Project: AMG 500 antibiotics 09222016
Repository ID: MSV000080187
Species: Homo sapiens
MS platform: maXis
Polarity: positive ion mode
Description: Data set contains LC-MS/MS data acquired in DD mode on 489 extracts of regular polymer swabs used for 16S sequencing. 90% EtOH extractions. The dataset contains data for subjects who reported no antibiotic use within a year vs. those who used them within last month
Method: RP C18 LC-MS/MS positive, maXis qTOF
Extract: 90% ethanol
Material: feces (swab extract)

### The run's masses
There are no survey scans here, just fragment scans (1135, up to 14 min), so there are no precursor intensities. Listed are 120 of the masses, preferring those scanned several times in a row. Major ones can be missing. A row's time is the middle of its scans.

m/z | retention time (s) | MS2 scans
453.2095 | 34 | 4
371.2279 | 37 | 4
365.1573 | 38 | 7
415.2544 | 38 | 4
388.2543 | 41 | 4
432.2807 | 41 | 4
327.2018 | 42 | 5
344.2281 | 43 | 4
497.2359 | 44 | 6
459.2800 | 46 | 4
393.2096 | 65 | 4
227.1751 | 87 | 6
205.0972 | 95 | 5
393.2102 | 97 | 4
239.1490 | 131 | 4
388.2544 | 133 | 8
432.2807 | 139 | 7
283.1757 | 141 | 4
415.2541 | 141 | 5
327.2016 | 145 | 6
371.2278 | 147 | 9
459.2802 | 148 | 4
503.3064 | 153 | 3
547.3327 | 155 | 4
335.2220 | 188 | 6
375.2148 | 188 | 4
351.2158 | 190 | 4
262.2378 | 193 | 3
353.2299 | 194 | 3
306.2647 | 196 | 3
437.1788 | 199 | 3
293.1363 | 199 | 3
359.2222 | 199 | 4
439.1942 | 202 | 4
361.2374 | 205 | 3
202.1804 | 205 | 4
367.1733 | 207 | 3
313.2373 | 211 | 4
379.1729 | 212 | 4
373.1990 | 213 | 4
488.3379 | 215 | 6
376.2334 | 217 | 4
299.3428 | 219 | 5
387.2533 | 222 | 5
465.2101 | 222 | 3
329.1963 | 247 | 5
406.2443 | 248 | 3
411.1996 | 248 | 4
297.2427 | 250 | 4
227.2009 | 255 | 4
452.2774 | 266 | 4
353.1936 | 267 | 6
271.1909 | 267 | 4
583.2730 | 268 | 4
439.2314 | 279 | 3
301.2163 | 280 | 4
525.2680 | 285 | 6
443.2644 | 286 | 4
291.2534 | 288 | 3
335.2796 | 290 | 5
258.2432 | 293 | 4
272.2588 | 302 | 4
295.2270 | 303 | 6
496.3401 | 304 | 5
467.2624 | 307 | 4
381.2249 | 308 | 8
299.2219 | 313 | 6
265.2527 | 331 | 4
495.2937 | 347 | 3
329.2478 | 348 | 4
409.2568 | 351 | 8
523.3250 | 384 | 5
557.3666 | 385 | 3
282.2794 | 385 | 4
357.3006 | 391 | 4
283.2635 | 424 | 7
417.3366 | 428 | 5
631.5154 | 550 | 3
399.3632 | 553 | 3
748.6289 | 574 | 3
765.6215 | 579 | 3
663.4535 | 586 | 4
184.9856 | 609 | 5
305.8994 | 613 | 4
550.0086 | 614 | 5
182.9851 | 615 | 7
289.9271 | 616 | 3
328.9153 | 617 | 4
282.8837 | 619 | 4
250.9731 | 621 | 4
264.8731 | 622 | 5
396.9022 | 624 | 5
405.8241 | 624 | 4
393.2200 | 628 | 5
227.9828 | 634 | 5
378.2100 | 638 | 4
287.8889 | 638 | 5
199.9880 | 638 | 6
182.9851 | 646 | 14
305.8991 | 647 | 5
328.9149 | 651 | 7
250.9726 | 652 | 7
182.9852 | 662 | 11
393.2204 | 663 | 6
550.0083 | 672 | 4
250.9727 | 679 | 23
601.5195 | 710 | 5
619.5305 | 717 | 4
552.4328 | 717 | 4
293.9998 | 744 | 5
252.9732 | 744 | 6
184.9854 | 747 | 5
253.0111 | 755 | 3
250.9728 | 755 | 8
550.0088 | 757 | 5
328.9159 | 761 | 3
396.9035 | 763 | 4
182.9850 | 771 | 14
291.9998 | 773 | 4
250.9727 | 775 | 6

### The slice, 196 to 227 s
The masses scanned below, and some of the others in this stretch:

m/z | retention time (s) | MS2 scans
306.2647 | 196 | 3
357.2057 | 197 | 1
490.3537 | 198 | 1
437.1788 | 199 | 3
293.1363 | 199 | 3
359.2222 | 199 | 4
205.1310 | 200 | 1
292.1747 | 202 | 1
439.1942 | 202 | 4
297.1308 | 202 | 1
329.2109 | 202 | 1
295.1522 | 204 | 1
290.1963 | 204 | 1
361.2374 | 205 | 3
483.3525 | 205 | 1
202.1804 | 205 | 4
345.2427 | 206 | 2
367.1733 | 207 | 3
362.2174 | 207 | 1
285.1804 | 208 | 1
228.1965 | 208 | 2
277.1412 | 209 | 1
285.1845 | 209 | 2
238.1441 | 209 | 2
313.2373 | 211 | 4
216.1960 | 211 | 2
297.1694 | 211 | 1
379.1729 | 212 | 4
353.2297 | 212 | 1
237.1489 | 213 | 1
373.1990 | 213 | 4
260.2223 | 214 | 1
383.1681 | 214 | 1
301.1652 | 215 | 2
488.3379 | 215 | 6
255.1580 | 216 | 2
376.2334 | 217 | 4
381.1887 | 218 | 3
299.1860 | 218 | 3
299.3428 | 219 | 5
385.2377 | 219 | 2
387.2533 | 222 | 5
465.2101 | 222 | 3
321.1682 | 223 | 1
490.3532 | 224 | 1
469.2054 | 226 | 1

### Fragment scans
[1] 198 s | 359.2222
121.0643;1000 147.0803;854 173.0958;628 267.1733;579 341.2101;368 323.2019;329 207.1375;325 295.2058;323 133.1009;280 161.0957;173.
The ion is C22H31O4+. (p = 1.00).
Annotated peaks: 121.0643 C8H9O+ | 133.1009 C10H13+ | 147.0803 C10H11O+ | 161.0957 C11H13O+ | 173.0958 C12H13O+ | 207.1375 C13H19O2+ | 267.1733 C19H23O+ | 341.2101 C22H29O3+

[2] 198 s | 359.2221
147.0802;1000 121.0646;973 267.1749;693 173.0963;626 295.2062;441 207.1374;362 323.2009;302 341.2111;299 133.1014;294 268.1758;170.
C22H31O4+; most likely C22H30O4 as [M+H]+. No structure assigned. (p = 0.96).
Annotated peaks: 121.0646 C8H9O+ | 133.1014 C10H13+ | 147.0802 C10H11O+ | 173.0963 C12H13O+ | 207.1374 C13H19O2+ | 341.2111 C22H29O3+

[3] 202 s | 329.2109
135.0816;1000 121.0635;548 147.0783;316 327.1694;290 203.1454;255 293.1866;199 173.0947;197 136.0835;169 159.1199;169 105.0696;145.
The ion is C21H29O3+.

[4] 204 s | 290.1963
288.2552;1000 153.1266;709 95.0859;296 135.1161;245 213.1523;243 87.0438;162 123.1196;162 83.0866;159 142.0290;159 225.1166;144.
The ion is C14H28NO5+.

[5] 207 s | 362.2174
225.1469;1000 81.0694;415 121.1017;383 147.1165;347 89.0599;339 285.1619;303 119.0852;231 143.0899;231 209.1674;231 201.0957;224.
Ion formula probably C17H32NO7+.

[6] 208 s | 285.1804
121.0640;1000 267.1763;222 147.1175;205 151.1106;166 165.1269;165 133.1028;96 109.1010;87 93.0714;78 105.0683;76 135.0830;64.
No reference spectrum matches. Formula: undetermined. Low-mass fragments fit 165.1269 C11H17O+, 121.0640 C8H9O+, 109.1010 C8H13+.

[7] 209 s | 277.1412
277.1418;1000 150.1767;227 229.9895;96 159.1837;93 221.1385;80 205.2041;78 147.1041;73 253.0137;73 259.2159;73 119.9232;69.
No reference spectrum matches. Formula: undetermined.

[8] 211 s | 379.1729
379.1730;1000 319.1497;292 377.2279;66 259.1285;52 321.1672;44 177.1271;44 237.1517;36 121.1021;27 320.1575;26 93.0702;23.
The ion is C18H28NaO7+. (p = 0.92).
Annotated peaks: 93.0702 C7H9+ | 177.1271 C12H17O+ | 319.1497 C16H24NaO5+ | 321.1672 C16H26NaO5+ | 379.1730 C18H28NaO7+ precursor

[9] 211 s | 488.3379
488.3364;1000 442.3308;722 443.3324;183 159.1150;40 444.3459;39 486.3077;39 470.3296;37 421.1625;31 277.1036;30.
Ion formula probably C29H46NO5+. (p = 0.80).
Annotated peaks: 442.3308 C28H44NO3+ | 444.3459 C28H46NO3+ | 488.3364 C29H46NO5+ precursor

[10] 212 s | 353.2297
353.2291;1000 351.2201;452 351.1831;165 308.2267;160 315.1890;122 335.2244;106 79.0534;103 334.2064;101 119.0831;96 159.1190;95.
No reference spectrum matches. Formula: undetermined.

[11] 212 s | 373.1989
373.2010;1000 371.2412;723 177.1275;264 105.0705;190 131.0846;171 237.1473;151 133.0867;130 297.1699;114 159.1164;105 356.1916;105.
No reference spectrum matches. Formula: undetermined. Low-mass fragments fit 159.1164 C12H15+.

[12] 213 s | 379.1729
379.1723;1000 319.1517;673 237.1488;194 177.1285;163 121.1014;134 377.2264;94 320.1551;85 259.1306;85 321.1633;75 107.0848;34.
C18H28NaO7+; most likely C18H28O7 as [M+Na]+. No structure assigned.

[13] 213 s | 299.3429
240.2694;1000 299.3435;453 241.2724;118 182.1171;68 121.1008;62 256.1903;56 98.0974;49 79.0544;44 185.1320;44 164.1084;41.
Ion formula probably C19H43N2+. A better scan would help confirm this.

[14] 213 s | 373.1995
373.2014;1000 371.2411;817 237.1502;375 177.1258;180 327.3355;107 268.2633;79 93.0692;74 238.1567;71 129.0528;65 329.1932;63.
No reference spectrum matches. Formula: undetermined. Low-mass fragments fit 93.0692 C7H9+.

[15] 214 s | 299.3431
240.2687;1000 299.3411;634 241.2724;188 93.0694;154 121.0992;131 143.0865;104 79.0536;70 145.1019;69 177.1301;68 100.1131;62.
Ion formula probably C19H43N2+. A better scan would help confirm this. (p = 0.64).
Annotated peaks: 240.2687 C16H34N+ | 299.3411 C19H43N2+ precursor

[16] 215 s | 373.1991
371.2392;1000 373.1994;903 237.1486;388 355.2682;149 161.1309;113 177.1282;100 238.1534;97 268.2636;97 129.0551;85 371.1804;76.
Ion formula probably C20H30NaO5+.

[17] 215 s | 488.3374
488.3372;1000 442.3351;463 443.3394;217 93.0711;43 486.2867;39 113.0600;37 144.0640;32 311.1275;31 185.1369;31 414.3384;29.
Ion formula probably C29H46NO5+.

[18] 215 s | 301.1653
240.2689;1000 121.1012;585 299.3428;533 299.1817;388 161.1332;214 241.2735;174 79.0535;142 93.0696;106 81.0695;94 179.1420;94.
The ion is C15H25O6+. A better scan would help confirm this. Much of the strong signal is not assigned to this ion.

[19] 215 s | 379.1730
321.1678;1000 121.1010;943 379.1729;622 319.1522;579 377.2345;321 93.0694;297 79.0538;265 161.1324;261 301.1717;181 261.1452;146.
Ion formula probably C18H28NaO7+. (p = 0.78).
Annotated peaks: 79.0538 C6H7+ | 93.0694 C7H9+ | 121.1010 C9H13+ | 161.1324 C12H17+ | 261.1452 C14H22NaO3+ | 319.1522 C18H23O5+ | 321.1678 C18H25O5+ | 379.1729 C18H28NaO7+ precursor

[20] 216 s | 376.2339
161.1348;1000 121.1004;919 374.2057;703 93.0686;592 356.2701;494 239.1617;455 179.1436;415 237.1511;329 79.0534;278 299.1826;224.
The ion is C18H34NO7+. A better scan would help confirm this.

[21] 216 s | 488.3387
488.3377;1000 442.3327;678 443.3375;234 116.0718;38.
The ion is C29H46NO5+. A better scan would help confirm this.

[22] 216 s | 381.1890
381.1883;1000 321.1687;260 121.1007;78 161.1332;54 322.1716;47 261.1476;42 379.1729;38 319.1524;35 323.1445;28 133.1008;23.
C18H30NaO7+; most likely C18H30O7 as [M+Na]+. No structure assigned. (p = 0.96).
Annotated peaks: 121.1007 C9H13+ | 133.1008 C10H13+ | 261.1476 C16H21O3+ | 321.1687 C18H25O5+ | 381.1883 C18H30NaO7+ precursor

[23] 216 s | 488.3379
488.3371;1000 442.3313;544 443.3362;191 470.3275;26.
C29H46NO5+; most likely C29H45NO5 as [M+H]+. No structure assigned. (p = 0.74).
Annotated peaks: 442.3313 C28H44NO3+ | 488.3371 C29H46NO5+ precursor

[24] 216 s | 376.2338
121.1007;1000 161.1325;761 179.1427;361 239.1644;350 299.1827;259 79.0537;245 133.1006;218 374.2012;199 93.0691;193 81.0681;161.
Elutes with scan 22, and together they fit one molecule, C18H30O7, as [M+Na]+ there and [M+NH4]+ here. That would make the ion C18H34NO7+.
Annotated peaks: 79.0537 C6H7+ | 93.0691 C7H9+ | 121.1007 C9H13+ | 133.1006 C10H13+ | 161.1325 C12H17+ | 179.1427 C12H19O+ | 239.1644 C14H23O3+

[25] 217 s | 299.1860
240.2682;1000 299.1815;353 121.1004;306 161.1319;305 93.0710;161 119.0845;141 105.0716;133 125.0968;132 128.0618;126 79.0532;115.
The ion is C16H27O5+. A better scan would help confirm this.

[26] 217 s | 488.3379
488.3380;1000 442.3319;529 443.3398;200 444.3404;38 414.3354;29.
Ion formula probably C29H46NO5+.

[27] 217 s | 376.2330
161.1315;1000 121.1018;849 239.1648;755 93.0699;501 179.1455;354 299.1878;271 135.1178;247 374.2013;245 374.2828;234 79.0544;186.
Elutes with scan 22, and together they fit one molecule, C18H30O7, as [M+Na]+ there and [M+NH4]+ here. So this ion is probably C18H34NO7+.

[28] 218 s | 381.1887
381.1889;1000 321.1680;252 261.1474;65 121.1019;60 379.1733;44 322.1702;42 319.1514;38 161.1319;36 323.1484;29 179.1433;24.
C18H30NaO7+; most likely C18H30O7 as [M+Na]+. No structure assigned. (p = 0.96).
Annotated peaks: 161.1319 C12H17+ | 179.1433 C12H19O+ | 261.1474 C16H21O3+ | 319.1514 C16H24NaO5+ | 321.1680 C18H25O5+ | 381.1889 C18H30NaO7+ precursor
Candidates for C18H30O7 [M+Na]+, with the chance of each: 0.16 2-[6-(2,4-diacetyloxybutyl)-3-methyloxan-2-yl]ethyl acetate, CC(=O)OCCC(CC1CCC(C)C(CCOC(C)=O)O1)OC(C)=O | 0.84 something else

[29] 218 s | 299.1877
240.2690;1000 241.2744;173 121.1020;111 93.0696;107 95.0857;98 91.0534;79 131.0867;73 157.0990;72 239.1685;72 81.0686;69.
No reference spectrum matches. Formula: undetermined. Low-mass fragments fit 95.0857 C7H11+, 93.0696 C7H9+.

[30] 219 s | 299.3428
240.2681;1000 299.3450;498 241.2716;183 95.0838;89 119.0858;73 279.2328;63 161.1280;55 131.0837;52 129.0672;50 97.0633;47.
C19H43N2+; most likely C19H42N2 as [M+H]+. No structure assigned. A better scan would help confirm this. (p = 0.70).
Annotated peaks: 240.2681 C16H34N+

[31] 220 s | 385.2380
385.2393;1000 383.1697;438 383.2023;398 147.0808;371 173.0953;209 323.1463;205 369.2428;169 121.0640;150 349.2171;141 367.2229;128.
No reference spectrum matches. Formula: undetermined. Low-mass fragments fit 121.0640 C8H9O+.

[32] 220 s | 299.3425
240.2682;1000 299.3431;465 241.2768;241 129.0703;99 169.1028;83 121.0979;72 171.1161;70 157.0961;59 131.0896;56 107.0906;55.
Ion formula probably C19H43N2+. (p = 0.55). Class: Organonitrogen compounds.
Annotated peaks: 240.2682 C16H34N+ | 299.3431 C19H43N2+ precursor

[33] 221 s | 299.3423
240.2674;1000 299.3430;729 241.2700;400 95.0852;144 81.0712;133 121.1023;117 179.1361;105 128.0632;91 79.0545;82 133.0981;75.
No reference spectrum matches. Formula: undetermined. Mass differences fit C3H9N to 240.2674. Low-mass fragments fit 95.0852 C7H11+, 79.0545 C6H7+.

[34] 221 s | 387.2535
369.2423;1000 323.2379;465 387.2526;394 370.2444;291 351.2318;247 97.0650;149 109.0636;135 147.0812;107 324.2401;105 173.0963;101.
Tentatively 3,12-Dioxochol-4-en-24-oic Acid, CC(CCC(=O)O)C1CCC2C3CCC4=CC(=O)CCC4(C)C3CC(=O)C12C or a related isomer (C24H34O4, [M+H]+). (p = 0.50).
Annotated peaks: 97.0650 C6H9O+ | 109.0636 C7H9O+ | 173.0963 C12H13O+ | 351.2318 C24H31O2+ | 369.2423 C24H33O3+ | 387.2526 C24H35O4+ precursor
Candidates for C24H34O4 [M+H]+, with the chance of each: 0.40 3,12-Dioxochol-4-en-24-oic Acid, CC(CCC(=O)O)C1CCC2C3CCC4=CC(=O)CCC4(C)C3CC(=O)C12C | 0.03 CC12CCC(=O)C=C1CCC1C2CCC2(C)C1C1CCC1C2(O)CCC(=O)O | 0.57 something else

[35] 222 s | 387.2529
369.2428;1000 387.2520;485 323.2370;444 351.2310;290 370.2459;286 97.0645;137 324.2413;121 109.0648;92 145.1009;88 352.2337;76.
The ion is C24H35O4+.

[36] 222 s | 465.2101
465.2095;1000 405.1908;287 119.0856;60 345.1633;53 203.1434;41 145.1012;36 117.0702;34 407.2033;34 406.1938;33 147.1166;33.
Ion formula probably C22H34NaO9+. (p = 0.80).
Annotated peaks: 117.0702 C9H9+ | 119.0856 C9H11+ | 145.1012 C11H13+ | 147.1166 C11H15+ | 203.1434 C14H19O+ | 405.1908 C22H29O7+ | 407.2033 C20H32NaO7+ | 465.2095 C22H34NaO9+ precursor

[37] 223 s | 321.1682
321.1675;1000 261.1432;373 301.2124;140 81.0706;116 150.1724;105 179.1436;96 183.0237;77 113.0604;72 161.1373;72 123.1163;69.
Ion formula probably C16H26NaO5+. A better scan would help confirm this.

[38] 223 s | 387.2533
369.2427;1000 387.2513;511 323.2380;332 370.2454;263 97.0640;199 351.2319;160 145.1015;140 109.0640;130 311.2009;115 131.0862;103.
C24H35O4+; most likely C24H34O4 as [M+H]+. No structure assigned.

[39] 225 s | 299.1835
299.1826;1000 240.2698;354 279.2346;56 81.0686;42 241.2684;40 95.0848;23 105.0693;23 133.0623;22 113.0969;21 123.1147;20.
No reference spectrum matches. Formula: undetermined. Low-mass fragments fit 105.0693 C8H9+, 95.0848 C7H11+.

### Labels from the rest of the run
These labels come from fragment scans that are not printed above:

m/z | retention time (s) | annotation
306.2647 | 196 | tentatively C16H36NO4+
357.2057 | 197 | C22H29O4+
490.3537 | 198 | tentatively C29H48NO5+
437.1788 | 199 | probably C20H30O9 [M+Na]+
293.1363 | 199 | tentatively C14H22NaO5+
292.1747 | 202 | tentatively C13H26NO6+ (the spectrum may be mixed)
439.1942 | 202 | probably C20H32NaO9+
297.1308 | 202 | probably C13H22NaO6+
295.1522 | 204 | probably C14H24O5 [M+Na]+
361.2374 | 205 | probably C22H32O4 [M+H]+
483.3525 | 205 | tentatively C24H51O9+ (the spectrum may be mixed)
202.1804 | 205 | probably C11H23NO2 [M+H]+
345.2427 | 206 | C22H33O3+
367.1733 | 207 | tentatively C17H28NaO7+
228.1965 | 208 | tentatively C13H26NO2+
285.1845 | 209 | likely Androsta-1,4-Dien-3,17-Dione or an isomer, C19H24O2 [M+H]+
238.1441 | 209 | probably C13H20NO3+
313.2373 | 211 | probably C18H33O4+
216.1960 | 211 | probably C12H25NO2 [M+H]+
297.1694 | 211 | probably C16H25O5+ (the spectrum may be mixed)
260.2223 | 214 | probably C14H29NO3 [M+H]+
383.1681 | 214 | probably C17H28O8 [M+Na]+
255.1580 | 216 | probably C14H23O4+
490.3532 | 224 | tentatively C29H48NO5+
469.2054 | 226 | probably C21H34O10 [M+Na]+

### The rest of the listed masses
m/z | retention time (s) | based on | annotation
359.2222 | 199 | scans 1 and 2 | probably C22H30O4 [M+H]+
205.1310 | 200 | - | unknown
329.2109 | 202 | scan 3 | probably C21H29O3+
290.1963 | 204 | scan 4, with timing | probably [M+NH4]+ of the molecule that gives 295.1522 (C14H24O5)
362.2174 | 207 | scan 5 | tentatively C17H32NO7+
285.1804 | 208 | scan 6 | unknown
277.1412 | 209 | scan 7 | unknown
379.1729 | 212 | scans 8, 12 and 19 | probably C18H28O7 [M+Na]+
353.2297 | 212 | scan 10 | unknown
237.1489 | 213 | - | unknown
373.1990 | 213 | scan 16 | tentatively C20H30NaO5+
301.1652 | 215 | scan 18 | probably C15H25O6+ (the spectrum may be mixed)
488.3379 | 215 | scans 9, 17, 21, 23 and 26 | probably C29H45NO5 [M+H]+
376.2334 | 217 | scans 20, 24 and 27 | probably C18H30O7 [M+NH4]+
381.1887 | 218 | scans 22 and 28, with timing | probably [M+Na]+ of the molecule that gives 376.2334 (C18H30O7)
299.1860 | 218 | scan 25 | probably C16H27O5+
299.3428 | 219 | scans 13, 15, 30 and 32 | probably C19H42N2 [M+H]+
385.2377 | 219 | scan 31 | unknown
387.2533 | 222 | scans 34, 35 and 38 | tentatively 3,12-Dioxochol-4-en-24-oic Acid or an isomer, C24H34O4 [M+H]+
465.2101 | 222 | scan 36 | tentatively C22H34NaO9+
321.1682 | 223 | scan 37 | tentatively C16H26NaO5+

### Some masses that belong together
- At 204 s, 2 masses probably come from one molecule, C14H24O5: 295.1522 [M+Na]+ and 290.1963 [M+NH4]+.
- At 217 s, 2 masses probably come from one molecule, C18H30O7: 376.2334 [M+NH4]+ and 381.1887 [M+Na]+.